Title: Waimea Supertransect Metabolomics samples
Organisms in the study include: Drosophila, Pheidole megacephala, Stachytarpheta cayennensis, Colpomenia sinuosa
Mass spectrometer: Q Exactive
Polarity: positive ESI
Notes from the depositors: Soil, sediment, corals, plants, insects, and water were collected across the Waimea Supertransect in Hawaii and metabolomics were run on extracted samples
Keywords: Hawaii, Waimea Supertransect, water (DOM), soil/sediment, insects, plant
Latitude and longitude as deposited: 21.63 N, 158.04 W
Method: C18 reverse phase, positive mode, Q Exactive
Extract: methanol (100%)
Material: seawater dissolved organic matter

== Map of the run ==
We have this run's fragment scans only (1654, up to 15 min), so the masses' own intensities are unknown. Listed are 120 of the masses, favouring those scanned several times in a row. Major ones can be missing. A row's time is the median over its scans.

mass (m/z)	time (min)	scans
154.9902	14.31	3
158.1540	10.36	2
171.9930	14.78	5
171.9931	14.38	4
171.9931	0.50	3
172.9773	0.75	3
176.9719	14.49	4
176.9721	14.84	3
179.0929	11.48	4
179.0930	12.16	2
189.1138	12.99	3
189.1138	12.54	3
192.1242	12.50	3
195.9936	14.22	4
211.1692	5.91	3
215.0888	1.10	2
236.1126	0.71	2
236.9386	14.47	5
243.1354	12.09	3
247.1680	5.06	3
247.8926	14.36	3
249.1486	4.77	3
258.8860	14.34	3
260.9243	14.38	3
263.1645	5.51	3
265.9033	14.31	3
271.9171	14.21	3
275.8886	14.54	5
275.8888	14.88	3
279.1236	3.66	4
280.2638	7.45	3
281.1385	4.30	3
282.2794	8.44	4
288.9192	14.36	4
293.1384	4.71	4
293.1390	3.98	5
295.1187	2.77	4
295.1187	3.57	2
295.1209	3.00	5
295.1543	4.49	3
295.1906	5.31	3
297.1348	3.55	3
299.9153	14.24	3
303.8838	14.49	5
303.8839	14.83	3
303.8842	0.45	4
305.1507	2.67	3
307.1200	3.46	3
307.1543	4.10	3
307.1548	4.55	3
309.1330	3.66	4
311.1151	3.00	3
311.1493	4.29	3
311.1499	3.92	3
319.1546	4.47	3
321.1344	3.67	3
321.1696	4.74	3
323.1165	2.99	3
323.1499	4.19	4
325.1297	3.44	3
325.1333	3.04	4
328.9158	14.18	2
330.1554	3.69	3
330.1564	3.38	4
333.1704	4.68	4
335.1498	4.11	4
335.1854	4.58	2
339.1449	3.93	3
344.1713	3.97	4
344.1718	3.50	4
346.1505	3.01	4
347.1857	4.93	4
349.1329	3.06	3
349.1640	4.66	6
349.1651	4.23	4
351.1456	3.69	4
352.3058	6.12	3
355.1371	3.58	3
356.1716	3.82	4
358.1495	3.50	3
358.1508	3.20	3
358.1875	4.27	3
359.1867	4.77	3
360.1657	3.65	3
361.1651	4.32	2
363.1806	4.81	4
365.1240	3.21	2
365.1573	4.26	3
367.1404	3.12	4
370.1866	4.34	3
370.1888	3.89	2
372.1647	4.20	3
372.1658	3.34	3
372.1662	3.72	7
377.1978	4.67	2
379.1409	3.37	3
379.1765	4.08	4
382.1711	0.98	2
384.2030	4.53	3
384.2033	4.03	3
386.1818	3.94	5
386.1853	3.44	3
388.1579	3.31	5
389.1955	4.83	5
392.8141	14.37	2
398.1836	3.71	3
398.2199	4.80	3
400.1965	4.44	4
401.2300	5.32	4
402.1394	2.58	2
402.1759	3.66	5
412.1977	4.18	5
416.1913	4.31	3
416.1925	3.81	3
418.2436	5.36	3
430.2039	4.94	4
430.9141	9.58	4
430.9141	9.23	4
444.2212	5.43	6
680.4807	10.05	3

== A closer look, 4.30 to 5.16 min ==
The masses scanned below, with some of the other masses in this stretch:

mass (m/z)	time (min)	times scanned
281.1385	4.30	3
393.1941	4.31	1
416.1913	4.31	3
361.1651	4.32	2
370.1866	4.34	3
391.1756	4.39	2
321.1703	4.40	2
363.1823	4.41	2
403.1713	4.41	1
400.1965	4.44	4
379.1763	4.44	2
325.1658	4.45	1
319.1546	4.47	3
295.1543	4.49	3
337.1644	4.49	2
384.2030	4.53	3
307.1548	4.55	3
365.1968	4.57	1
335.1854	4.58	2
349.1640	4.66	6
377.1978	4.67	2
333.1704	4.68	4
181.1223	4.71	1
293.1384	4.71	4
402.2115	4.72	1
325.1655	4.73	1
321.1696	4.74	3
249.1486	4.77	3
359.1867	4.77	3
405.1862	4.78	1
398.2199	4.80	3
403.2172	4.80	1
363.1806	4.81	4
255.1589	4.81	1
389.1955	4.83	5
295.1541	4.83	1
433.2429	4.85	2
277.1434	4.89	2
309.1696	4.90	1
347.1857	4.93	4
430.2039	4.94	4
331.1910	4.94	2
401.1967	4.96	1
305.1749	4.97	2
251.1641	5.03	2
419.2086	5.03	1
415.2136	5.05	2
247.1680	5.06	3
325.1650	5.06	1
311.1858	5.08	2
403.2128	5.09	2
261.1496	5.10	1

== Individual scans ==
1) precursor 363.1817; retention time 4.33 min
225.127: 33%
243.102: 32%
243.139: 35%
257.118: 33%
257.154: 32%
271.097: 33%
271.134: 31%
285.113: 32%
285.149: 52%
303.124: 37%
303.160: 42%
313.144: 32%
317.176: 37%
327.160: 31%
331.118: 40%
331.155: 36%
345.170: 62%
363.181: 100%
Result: Ion C20H27O6+, likely [M+H]+ of C20H26O6; structure open.
Peak assignments: 225.127: C16H17O+; 243.102: C15H15O3+; 243.139: C16H19O2+; 257.118: C16H17O3+; 257.154: C17H21O2+; 271.134: C17H19O3+; 285.113: C17H17O4+; 285.149: C18H21O3+; 303.124: C17H19O5+; 303.160: C18H23O4+; 313.144: C19H21O4+; 317.176: C19H25O4+; 327.160: C20H23O4+; 331.155: C19H23O5+; 345.170: C20H25O5+; 363.181: precursor

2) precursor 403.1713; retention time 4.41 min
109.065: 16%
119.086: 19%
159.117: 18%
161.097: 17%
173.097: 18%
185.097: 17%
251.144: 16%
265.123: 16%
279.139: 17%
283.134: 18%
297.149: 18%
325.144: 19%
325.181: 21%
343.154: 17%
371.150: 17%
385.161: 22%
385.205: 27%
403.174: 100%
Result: Tentative composition C20H28NaO7+. Another ion of the same compound would help confirm this.
Peak assignments: 109.065: C7H9O+; 119.086: C9H11+; 159.117: C12H15+; 161.097: C11H13O+; 173.097: C12H13O+; 185.097: C13H13O+; 251.144: C18H19O+; 265.123: C18H17O2+; 279.139: C19H19O2+; 283.134: C18H19O3+; 343.154: C18H24NaO5+; 371.150: C19H24NaO6+; 385.161: C20H26NaO6+; 403.174: precursor

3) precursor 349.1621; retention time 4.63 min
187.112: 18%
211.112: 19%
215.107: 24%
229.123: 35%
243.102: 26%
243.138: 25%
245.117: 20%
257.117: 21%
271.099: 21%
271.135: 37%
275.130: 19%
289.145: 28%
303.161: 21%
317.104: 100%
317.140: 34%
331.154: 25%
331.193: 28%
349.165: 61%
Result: Ion formula C19H25O6+; adduct and structure open.
Peak assignments: 187.112: C13H15O+; 211.112: C15H15O+; 215.107: C14H15O2+; 229.123: C15H17O2+; 243.102: C15H15O3+; 243.138: C16H19O2+; 245.117: C15H17O3+; 257.117: C16H17O3+; 271.099: C16H15O4+; 271.135: C17H19O3+; 275.130: C16H19O4+; 289.145: C17H21O4+; 303.161: C18H23O4+; 317.140: C18H21O5+; 331.154: C19H23O5+; 349.165: precursor

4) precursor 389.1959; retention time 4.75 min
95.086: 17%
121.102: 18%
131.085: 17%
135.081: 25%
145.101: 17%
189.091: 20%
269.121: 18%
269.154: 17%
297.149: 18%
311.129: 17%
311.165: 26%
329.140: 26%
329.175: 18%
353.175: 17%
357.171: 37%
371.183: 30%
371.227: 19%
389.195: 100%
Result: Ion C22H29O6+, likely [M+H]+ of C22H28O6; structure open.
Structure candidates for C22H28O6 [M+H]+, most likely first: 44% Quassin, COC1=CC(C)C2CC3OC(=O)CC4C(C)=C(OC)C(=O)C(C2(C)C1=O)C34C; 12% COC1=CC(C)C2CC3OC(=O)C=C4C(C)C5OCOC5C(C43C)C2(C)C1=O; 5% COC1(C)C2(C(C)C)OC2C2OC23C2(C)CCC4=C(COC4=O)C2CC2OC213; 39% other
Peak assignments: 95.086: C7H11+; 121.102: C9H13+; 131.085: C10H11+; 135.081: C9H11O+; 145.101: C11H13+; 189.091: C12H13O2+; 269.154: C18H21O2+; 297.149: C19H21O3+; 311.129: C19H19O4+; 311.165: C20H23O3+; 329.140: C19H21O5+; 329.175: C20H25O4+; 353.175: C22H25O4+; 357.171: C21H25O5+; 389.195: precursor

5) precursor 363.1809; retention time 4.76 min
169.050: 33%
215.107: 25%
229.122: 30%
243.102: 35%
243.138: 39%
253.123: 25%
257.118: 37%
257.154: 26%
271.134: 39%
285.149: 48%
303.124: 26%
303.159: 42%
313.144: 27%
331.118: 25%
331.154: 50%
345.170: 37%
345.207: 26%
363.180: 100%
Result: Ion C20H27O6+, likely [M+H]+ of C20H26O6; structure open.
Peak assignments: 169.050: C8H9O4+; 215.107: C14H15O2+; 229.122: C15H17O2+; 243.102: C15H15O3+; 243.138: C16H19O2+; 253.123: C17H17O2+; 257.118: C16H17O3+; 257.154: C17H21O2+; 271.134: C17H19O3+; 285.149: C18H21O3+; 303.124: C17H19O5+; 303.159: C18H23O4+; 313.144: C19H21O4+; 331.154: C19H23O5+; 345.170: C20H25O5+; 363.180: precursor

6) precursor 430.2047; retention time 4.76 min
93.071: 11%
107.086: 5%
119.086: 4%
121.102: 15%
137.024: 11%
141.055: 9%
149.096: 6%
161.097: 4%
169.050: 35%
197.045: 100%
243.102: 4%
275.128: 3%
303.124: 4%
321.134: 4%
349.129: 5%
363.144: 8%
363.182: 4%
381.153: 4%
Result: Probably not a sample metabolite as such: calcium adduct ion, CaC15H38N2O7S+.

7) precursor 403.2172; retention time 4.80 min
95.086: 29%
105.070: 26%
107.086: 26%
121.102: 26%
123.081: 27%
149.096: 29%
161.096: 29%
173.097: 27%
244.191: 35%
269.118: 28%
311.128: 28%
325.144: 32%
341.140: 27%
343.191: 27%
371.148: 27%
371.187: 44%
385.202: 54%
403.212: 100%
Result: Tentative composition C19H32NO8+. What was isolated is the M+1 isotope of that ion.

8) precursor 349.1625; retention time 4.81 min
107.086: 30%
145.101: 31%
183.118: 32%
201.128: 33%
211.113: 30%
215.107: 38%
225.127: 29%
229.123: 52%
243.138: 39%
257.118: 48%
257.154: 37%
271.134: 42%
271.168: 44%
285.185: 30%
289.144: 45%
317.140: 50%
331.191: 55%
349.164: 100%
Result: Tentative composition C17H26NaO6+. Another ion of the same compound would help confirm this.
Peak assignments: 107.086: C8H11+; 145.101: C11H13+; 183.118: C14H15+; 201.128: C14H17O+; 211.113: C15H15O+; 215.107: C14H15O2+; 229.123: C15H17O2+; 243.138: C16H19O2+; 257.118: C16H17O3+; 271.134: C17H19O3+; 271.168: C16H24NaO2+; 349.164: precursor

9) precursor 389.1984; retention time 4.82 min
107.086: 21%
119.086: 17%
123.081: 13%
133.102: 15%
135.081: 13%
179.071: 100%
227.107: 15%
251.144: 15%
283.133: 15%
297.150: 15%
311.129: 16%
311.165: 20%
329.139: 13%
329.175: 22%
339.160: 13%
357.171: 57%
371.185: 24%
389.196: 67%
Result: Ion C22H29O6+, likely [M+H]+ of C22H28O6; structure open. Class: Prenol lipids.
Structure candidates for C22H28O6 [M+H]+, most likely first: 25% Quassin, COC1=C(C)C2CC(=O)OC3CC4C(C)=CC(OC)C(=O)C4(C)C(C1=O)C32C; 75% other
Peak assignments: 107.086: C8H11+; 119.086: C9H11+; 123.081: C8H11O+; 133.102: C10H13+; 135.081: C9H11O+; 179.071: C10H11O3+; 227.107: C15H15O2+; 251.144: C18H19O+; 283.133: C18H19O3+; 297.150: C19H21O3+; 311.129: C19H19O4+; 311.165: C20H23O3+; 329.139: C19H21O5+; 329.175: C20H25O4+; 339.160: C21H23O4+; 357.171: C21H25O5+; 371.185: C22H27O5+; 389.196: precursor

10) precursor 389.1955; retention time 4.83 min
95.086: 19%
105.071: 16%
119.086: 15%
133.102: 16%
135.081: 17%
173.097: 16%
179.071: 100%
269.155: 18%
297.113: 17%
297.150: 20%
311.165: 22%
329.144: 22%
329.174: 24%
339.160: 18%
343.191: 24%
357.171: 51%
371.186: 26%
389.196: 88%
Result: [M+H]+ of C22H28O6, probably Quassin, COC1=CC(C)C2CC3OC(=O)CC4C(C)=C(OC)C(=O)C(C2(C)C1=O)C34C.
Structure candidates for C22H28O6 [M+H]+, most likely first: 76% Quassin, COC1=CC(C)C2CC3OC(=O)CC4C(C)=C(OC)C(=O)C(C2(C)C1=O)C34C; 9% COC1=CC(C)C2CC3OC(=O)C=C4C(C)C5OCOC5C(C43C)C2(C)C1=O; 15% other
Peak assignments: 95.086: C7H11+; 105.071: C8H9+; 119.086: C9H11+; 133.102: C10H13+; 135.081: C9H11O+; 173.097: C12H13O+; 179.071: C10H11O3+; 269.155: C18H21O2+; 297.150: C19H21O3+; 311.165: C20H23O3+; 329.174: C20H25O4+; 339.160: C21H23O4+; 343.191: C21H27O4+; 357.171: C21H25O5+; 371.186: C22H27O5+; 389.196: precursor

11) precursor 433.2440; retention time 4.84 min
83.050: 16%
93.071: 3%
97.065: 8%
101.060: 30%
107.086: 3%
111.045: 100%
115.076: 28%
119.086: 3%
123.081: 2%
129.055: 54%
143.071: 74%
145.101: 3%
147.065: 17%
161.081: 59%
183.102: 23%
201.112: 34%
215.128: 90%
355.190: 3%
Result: Ion C21H37O9+, likely [M+H]+ of C21H36O9; structure open.
Peak assignments: 83.050: C5H7O+; 97.065: C6H9O+; 101.060: C5H9O2+; 111.045: C6H7O2+; 115.076: C6H11O2+; 129.055: C6H9O3+; 143.071: C7H11O3+; 147.065: C6H11O4+; 161.081: C7H13O4+; 183.102: C10H15O3+; 201.112: C10H17O4+; 215.128: C11H19O4+

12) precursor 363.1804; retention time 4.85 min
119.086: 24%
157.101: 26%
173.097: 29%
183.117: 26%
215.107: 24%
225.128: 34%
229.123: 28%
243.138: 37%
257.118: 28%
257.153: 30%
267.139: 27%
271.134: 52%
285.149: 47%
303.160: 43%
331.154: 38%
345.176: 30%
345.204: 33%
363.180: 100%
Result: Ion C20H27O6+, likely [M+H]+ of C20H26O6; structure open.
Peak assignments: 119.086: C9H11+; 157.101: C12H13+; 173.097: C12H13O+; 183.117: C14H15+; 215.107: C14H15O2+; 225.128: C16H17O+; 229.123: C15H17O2+; 243.138: C16H19O2+; 257.118: C16H17O3+; 257.153: C17H21O2+; 267.139: C18H19O2+; 271.134: C17H19O3+; 285.149: C18H21O3+; 303.160: C18H23O4+; 331.154: C19H23O5+; 363.180: precursor

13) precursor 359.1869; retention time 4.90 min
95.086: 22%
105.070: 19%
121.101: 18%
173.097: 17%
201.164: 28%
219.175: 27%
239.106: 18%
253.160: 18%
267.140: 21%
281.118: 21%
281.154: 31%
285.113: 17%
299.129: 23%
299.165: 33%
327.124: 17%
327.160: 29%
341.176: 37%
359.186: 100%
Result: Tentative composition C21H27O5+. This scan alone may not settle the call.
Structure candidates for C21H26O5 [M+H]+, most likely first: 6% COC1C23OC2CC2C4=C(CCC2(C)C3=CC2OC21C(C)C)C(=O)OC4; 3% COC(=O)C1=CCCC2C1(C)CCC(C)C21CC(c2ccoc2)OC1=O; 3% CC1CC2(C)C(CC3OC34C(=O)C(C(C)C)CC3OC324)C2=C1C(=O)OC2; 88% other
Peak assignments: 95.086: C7H11+; 105.070: C8H9+; 121.101: C9H13+; 173.097: C12H13O+; 201.164: C15H21+; 219.175: C15H23O+; 239.106: C16H15O2+; 253.160: C18H21O+; 267.140: C18H19O2+; 281.118: C18H17O3+; 281.154: C19H21O2+; 285.113: C17H17O4+; 299.129: C18H19O4+; 299.165: C19H23O3+; 327.160: C20H23O4+; 341.176: C21H25O4+; 359.186: precursor

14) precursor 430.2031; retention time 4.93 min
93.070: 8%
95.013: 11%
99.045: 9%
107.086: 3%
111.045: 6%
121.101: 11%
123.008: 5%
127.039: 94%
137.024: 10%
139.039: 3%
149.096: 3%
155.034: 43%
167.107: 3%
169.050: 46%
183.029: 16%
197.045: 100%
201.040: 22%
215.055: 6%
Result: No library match. No formula scored well. Low-mass fragments fit 121.101 C9H13+, 95.013 C5H3O2+, 93.070 C7H9+.

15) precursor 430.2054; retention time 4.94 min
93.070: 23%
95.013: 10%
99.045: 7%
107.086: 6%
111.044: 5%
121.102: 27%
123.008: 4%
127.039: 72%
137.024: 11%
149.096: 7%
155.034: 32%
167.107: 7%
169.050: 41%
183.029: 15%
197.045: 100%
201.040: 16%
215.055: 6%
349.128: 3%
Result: Tentative composition C20H32NO9+. This scan alone may not settle the call.
Peak assignments: 93.070: C7H9+; 95.013: C5H3O2+; 99.045: C5H7O2+; 107.086: C8H11+; 111.044: C6H7O2+; 121.102: C9H13+; 127.039: C6H7O3+; 137.024: C7H5O3+; 149.096: C10H13O+; 155.034: C7H7O4+; 167.107: C10H15O2+; 169.050: C8H9O4+; 183.029: C8H7O5+; 197.045: C9H9O5+; 201.040: C8H9O6+; 215.055: C9H11O6+

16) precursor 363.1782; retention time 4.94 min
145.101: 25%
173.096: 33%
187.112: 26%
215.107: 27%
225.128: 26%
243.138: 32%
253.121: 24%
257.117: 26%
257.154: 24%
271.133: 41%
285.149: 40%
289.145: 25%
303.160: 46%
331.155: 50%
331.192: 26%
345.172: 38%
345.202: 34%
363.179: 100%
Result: Ion C20H27O6+, likely [M+H]+ of C20H26O6; structure open.
Peak assignments: 145.101: C11H13+; 173.096: C12H13O+; 187.112: C13H15O+; 215.107: C14H15O2+; 225.128: C16H17O+; 243.138: C16H19O2+; 257.117: C16H17O3+; 257.154: C17H21O2+; 271.133: C17H19O3+; 285.149: C18H21O3+; 289.145: C17H21O4+; 303.160: C18H23O4+; 331.155: C19H23O5+; 345.172: C20H25O5+; 363.179: precursor

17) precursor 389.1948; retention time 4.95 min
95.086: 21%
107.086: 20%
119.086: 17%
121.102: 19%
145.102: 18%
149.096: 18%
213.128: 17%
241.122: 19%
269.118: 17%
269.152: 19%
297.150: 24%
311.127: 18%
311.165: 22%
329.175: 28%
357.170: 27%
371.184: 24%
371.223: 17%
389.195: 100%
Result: [M+H]+ of C22H28O6, probably Quassin, COC1=CC(C)C2CC3OC(=O)CC4C(C)=C(OC)C(=O)C(C2(C)C1=O)C34C. This scan alone may not settle the call.
Structure candidates for C22H28O6 [M+H]+, most likely first: 72% Quassin, COC1=CC(C)C2CC3OC(=O)CC4C(C)=C(OC)C(=O)C(C2(C)C1=O)C34C; 9% COC1=CC(C)C2CC3OC(=O)C=C4C(C)C5OCOC5C(C43C)C2(C)C1=O; 19% other
Peak assignments: 95.086: C7H11+; 107.086: C8H11+; 119.086: C9H11+; 121.102: C9H13+; 145.102: C11H13+; 149.096: C10H13O+; 213.128: C15H17O+; 269.118: C17H17O3+; 297.150: C19H21O3+; 311.127: C19H19O4+; 311.165: C20H23O3+; 329.175: C20H25O4+; 357.170: C21H25O5+; 389.195: precursor

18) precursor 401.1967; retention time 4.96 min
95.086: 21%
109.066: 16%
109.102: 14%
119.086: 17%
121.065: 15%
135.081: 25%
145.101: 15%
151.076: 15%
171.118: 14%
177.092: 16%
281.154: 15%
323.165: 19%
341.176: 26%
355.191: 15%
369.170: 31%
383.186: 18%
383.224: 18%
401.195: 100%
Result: Ion C23H29O6+, likely [M+H]+ of C23H28O6; structure open.
Peak assignments: 95.086: C7H11+; 109.066: C7H9O+; 109.102: C8H13+; 119.086: C9H11+; 121.065: C8H9O+; 135.081: C9H11O+; 145.101: C11H13+; 151.076: C9H11O2+; 171.118: C13H15+; 177.092: C11H13O2+; 281.154: C19H21O2+; 323.165: C21H23O3+; 341.176: C21H25O4+; 355.191: C22H27O4+; 369.170: C22H25O5+; 383.186: C23H27O5+; 401.195: precursor

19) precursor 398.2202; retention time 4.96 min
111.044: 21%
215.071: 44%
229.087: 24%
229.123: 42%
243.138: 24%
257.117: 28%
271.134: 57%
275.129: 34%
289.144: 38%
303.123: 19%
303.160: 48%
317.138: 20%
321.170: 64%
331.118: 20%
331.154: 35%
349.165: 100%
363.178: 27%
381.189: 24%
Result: Ion C20H32NO7+, likely [M+NH4]+ of C20H28O7; structure open.
Peak assignments: 111.044: C6H7O2+; 215.071: C13H11O3+; 271.134: C17H19O3+; 289.144: C17H21O4+; 303.123: C17H19O5+; 303.160: C18H23O4+; 317.138: C18H21O5+; 321.170: C18H25O5+; 331.154: C19H23O5+; 349.165: C19H25O6+

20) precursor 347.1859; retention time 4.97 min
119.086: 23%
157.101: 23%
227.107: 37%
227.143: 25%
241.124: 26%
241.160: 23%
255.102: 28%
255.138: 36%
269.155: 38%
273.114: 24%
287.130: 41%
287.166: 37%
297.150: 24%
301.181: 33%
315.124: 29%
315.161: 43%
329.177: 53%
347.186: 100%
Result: Ion formula C20H27O5+; adduct and structure open.
Peak assignments: 119.086: C9H11+; 157.101: C12H13+; 227.107: C15H15O2+; 227.143: C16H19O+; 241.124: C16H17O2+; 241.160: C17H21O+; 255.138: C17H19O2+; 269.155: C18H21O2+; 273.114: C16H17O4+; 287.130: C17H19O4+; 287.166: C18H23O3+; 297.150: C19H21O3+; 301.181: C19H25O3+; 315.161: C19H23O4+; 329.177: C20H25O4+; 347.186: precursor

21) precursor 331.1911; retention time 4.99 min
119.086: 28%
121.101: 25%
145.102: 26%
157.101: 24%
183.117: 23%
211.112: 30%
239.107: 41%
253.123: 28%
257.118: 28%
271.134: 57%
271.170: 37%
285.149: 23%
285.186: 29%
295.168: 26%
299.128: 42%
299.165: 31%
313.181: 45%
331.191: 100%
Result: Ion formula C20H27O4+; adduct and structure open.
Peak assignments: 119.086: C9H11+; 121.101: C9H13+; 145.102: C11H13+; 157.101: C12H13+; 183.117: C14H15+; 211.112: C15H15O+; 253.123: C17H17O2+; 257.118: C16H17O3+; 271.134: C17H19O3+; 271.170: C18H23O2+; 285.149: C18H21O3+; 285.186: C19H25O2+; 299.165: C19H23O3+; 313.181: C20H25O3+; 331.191: precursor

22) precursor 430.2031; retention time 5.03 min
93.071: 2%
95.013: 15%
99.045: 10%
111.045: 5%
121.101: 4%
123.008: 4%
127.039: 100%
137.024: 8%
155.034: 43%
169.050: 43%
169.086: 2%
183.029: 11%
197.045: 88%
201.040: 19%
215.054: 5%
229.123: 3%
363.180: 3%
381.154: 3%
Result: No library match. No formula scored well. Low-mass fragments fit 99.045 C5H7O2+, 95.013 C5H3O2+.

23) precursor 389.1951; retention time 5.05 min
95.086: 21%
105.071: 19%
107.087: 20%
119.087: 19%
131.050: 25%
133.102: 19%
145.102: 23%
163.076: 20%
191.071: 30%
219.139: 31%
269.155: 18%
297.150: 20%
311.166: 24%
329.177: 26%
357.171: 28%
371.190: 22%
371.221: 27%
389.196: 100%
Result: Tentative composition C22H29O6+.
Peak assignments: 95.086: C7H11+; 105.071: C8H9+; 107.087: C8H11+; 119.087: C9H11+; 131.050: C9H7O+; 133.102: C10H13+; 145.102: C11H13+; 163.076: C10H11O2+; 191.071: C11H11O3+; 219.139: C14H19O2+; 269.155: C18H21O2+; 297.150: C19H21O3+; 311.166: C20H23O3+; 329.177: C20H25O4+; 357.171: C21H25O5+; 389.196: precursor

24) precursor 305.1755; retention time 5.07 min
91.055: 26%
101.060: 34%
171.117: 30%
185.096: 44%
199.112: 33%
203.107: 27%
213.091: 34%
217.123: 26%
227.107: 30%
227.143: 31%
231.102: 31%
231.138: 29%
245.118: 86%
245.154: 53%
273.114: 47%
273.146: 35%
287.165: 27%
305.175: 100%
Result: Ion formula C18H25O4+; adduct and structure open.
Peak assignments: 91.055: C7H7+; 101.060: C5H9O2+; 171.117: C13H15+; 185.096: C13H13O+; 199.112: C14H15O+; 203.107: C13H15O2+; 217.123: C14H17O2+; 227.107: C15H15O2+; 227.143: C16H19O+; 231.102: C14H15O3+; 231.138: C15H19O2+; 245.118: C15H17O3+; 245.154: C16H21O2+; 287.165: C18H23O3+; 305.175: precursor

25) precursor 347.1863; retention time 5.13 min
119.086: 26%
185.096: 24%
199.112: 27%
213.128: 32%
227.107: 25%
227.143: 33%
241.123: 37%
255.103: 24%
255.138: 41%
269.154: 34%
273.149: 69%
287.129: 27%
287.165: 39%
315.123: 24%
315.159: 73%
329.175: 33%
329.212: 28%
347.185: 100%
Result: Ion formula C20H27O5+; adduct and structure open.
Peak assignments: 119.086: C9H11+; 185.096: C13H13O+; 199.112: C14H15O+; 213.128: C15H17O+; 227.107: C15H15O2+; 227.143: C16H19O+; 241.123: C16H17O2+; 255.138: C17H19O2+; 269.154: C18H21O2+; 273.149: C17H21O3+; 287.129: C17H19O4+; 287.165: C18H23O3+; 315.159: C19H23O4+; 329.175: C20H25O4+; 347.185: precursor

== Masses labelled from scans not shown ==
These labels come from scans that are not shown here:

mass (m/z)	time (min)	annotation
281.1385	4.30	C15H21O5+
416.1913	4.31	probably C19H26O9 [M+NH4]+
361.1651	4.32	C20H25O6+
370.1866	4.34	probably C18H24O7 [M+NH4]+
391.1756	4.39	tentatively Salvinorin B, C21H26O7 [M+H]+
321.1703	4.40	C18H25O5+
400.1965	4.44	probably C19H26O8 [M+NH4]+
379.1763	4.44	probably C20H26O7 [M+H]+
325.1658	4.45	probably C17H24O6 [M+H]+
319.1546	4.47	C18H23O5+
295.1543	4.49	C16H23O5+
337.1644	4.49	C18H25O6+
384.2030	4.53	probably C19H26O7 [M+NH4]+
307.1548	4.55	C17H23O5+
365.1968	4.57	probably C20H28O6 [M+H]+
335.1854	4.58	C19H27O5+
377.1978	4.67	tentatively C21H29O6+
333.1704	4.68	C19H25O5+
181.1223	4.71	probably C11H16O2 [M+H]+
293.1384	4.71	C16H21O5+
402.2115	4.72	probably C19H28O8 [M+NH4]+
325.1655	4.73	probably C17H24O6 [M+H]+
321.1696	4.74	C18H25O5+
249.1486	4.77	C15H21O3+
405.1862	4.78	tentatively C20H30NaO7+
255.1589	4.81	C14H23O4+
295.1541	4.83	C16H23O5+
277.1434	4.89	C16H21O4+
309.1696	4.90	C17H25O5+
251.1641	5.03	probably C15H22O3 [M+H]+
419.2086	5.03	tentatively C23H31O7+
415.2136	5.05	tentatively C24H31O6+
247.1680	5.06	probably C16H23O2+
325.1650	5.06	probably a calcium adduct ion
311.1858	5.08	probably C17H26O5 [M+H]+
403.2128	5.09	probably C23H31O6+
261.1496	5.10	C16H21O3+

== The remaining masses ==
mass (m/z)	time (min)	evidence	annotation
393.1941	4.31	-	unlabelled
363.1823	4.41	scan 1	probably C20H26O6 [M+H]+
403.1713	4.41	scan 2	tentatively C20H28NaO7+
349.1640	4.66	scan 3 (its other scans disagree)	C19H25O6+
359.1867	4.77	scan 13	tentatively C21H27O5+
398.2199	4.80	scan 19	probably C20H28O7 [M+NH4]+
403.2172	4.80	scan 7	perhaps an isotope peak of C19H32NO8+
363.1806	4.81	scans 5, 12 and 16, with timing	probably [M+H-H2O]+ of the molecule that gives 398.2199 (C20H28O7)
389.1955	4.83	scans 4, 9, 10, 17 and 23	likely Quassin, C22H28O6 [M+H]+
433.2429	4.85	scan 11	probably C21H36O9 [M+H]+
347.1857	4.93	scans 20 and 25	C20H27O5+
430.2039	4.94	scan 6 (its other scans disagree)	probably a calcium adduct ion
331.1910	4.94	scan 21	C20H27O4+
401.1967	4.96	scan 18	probably C23H28O6 [M+H]+
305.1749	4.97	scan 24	C18H25O4+

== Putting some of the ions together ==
- At 4.80 min, 2 masses probably come from one molecule, C20H28O7: 398.2199 [M+NH4]+ and 363.1806 [M+H-H2O]+.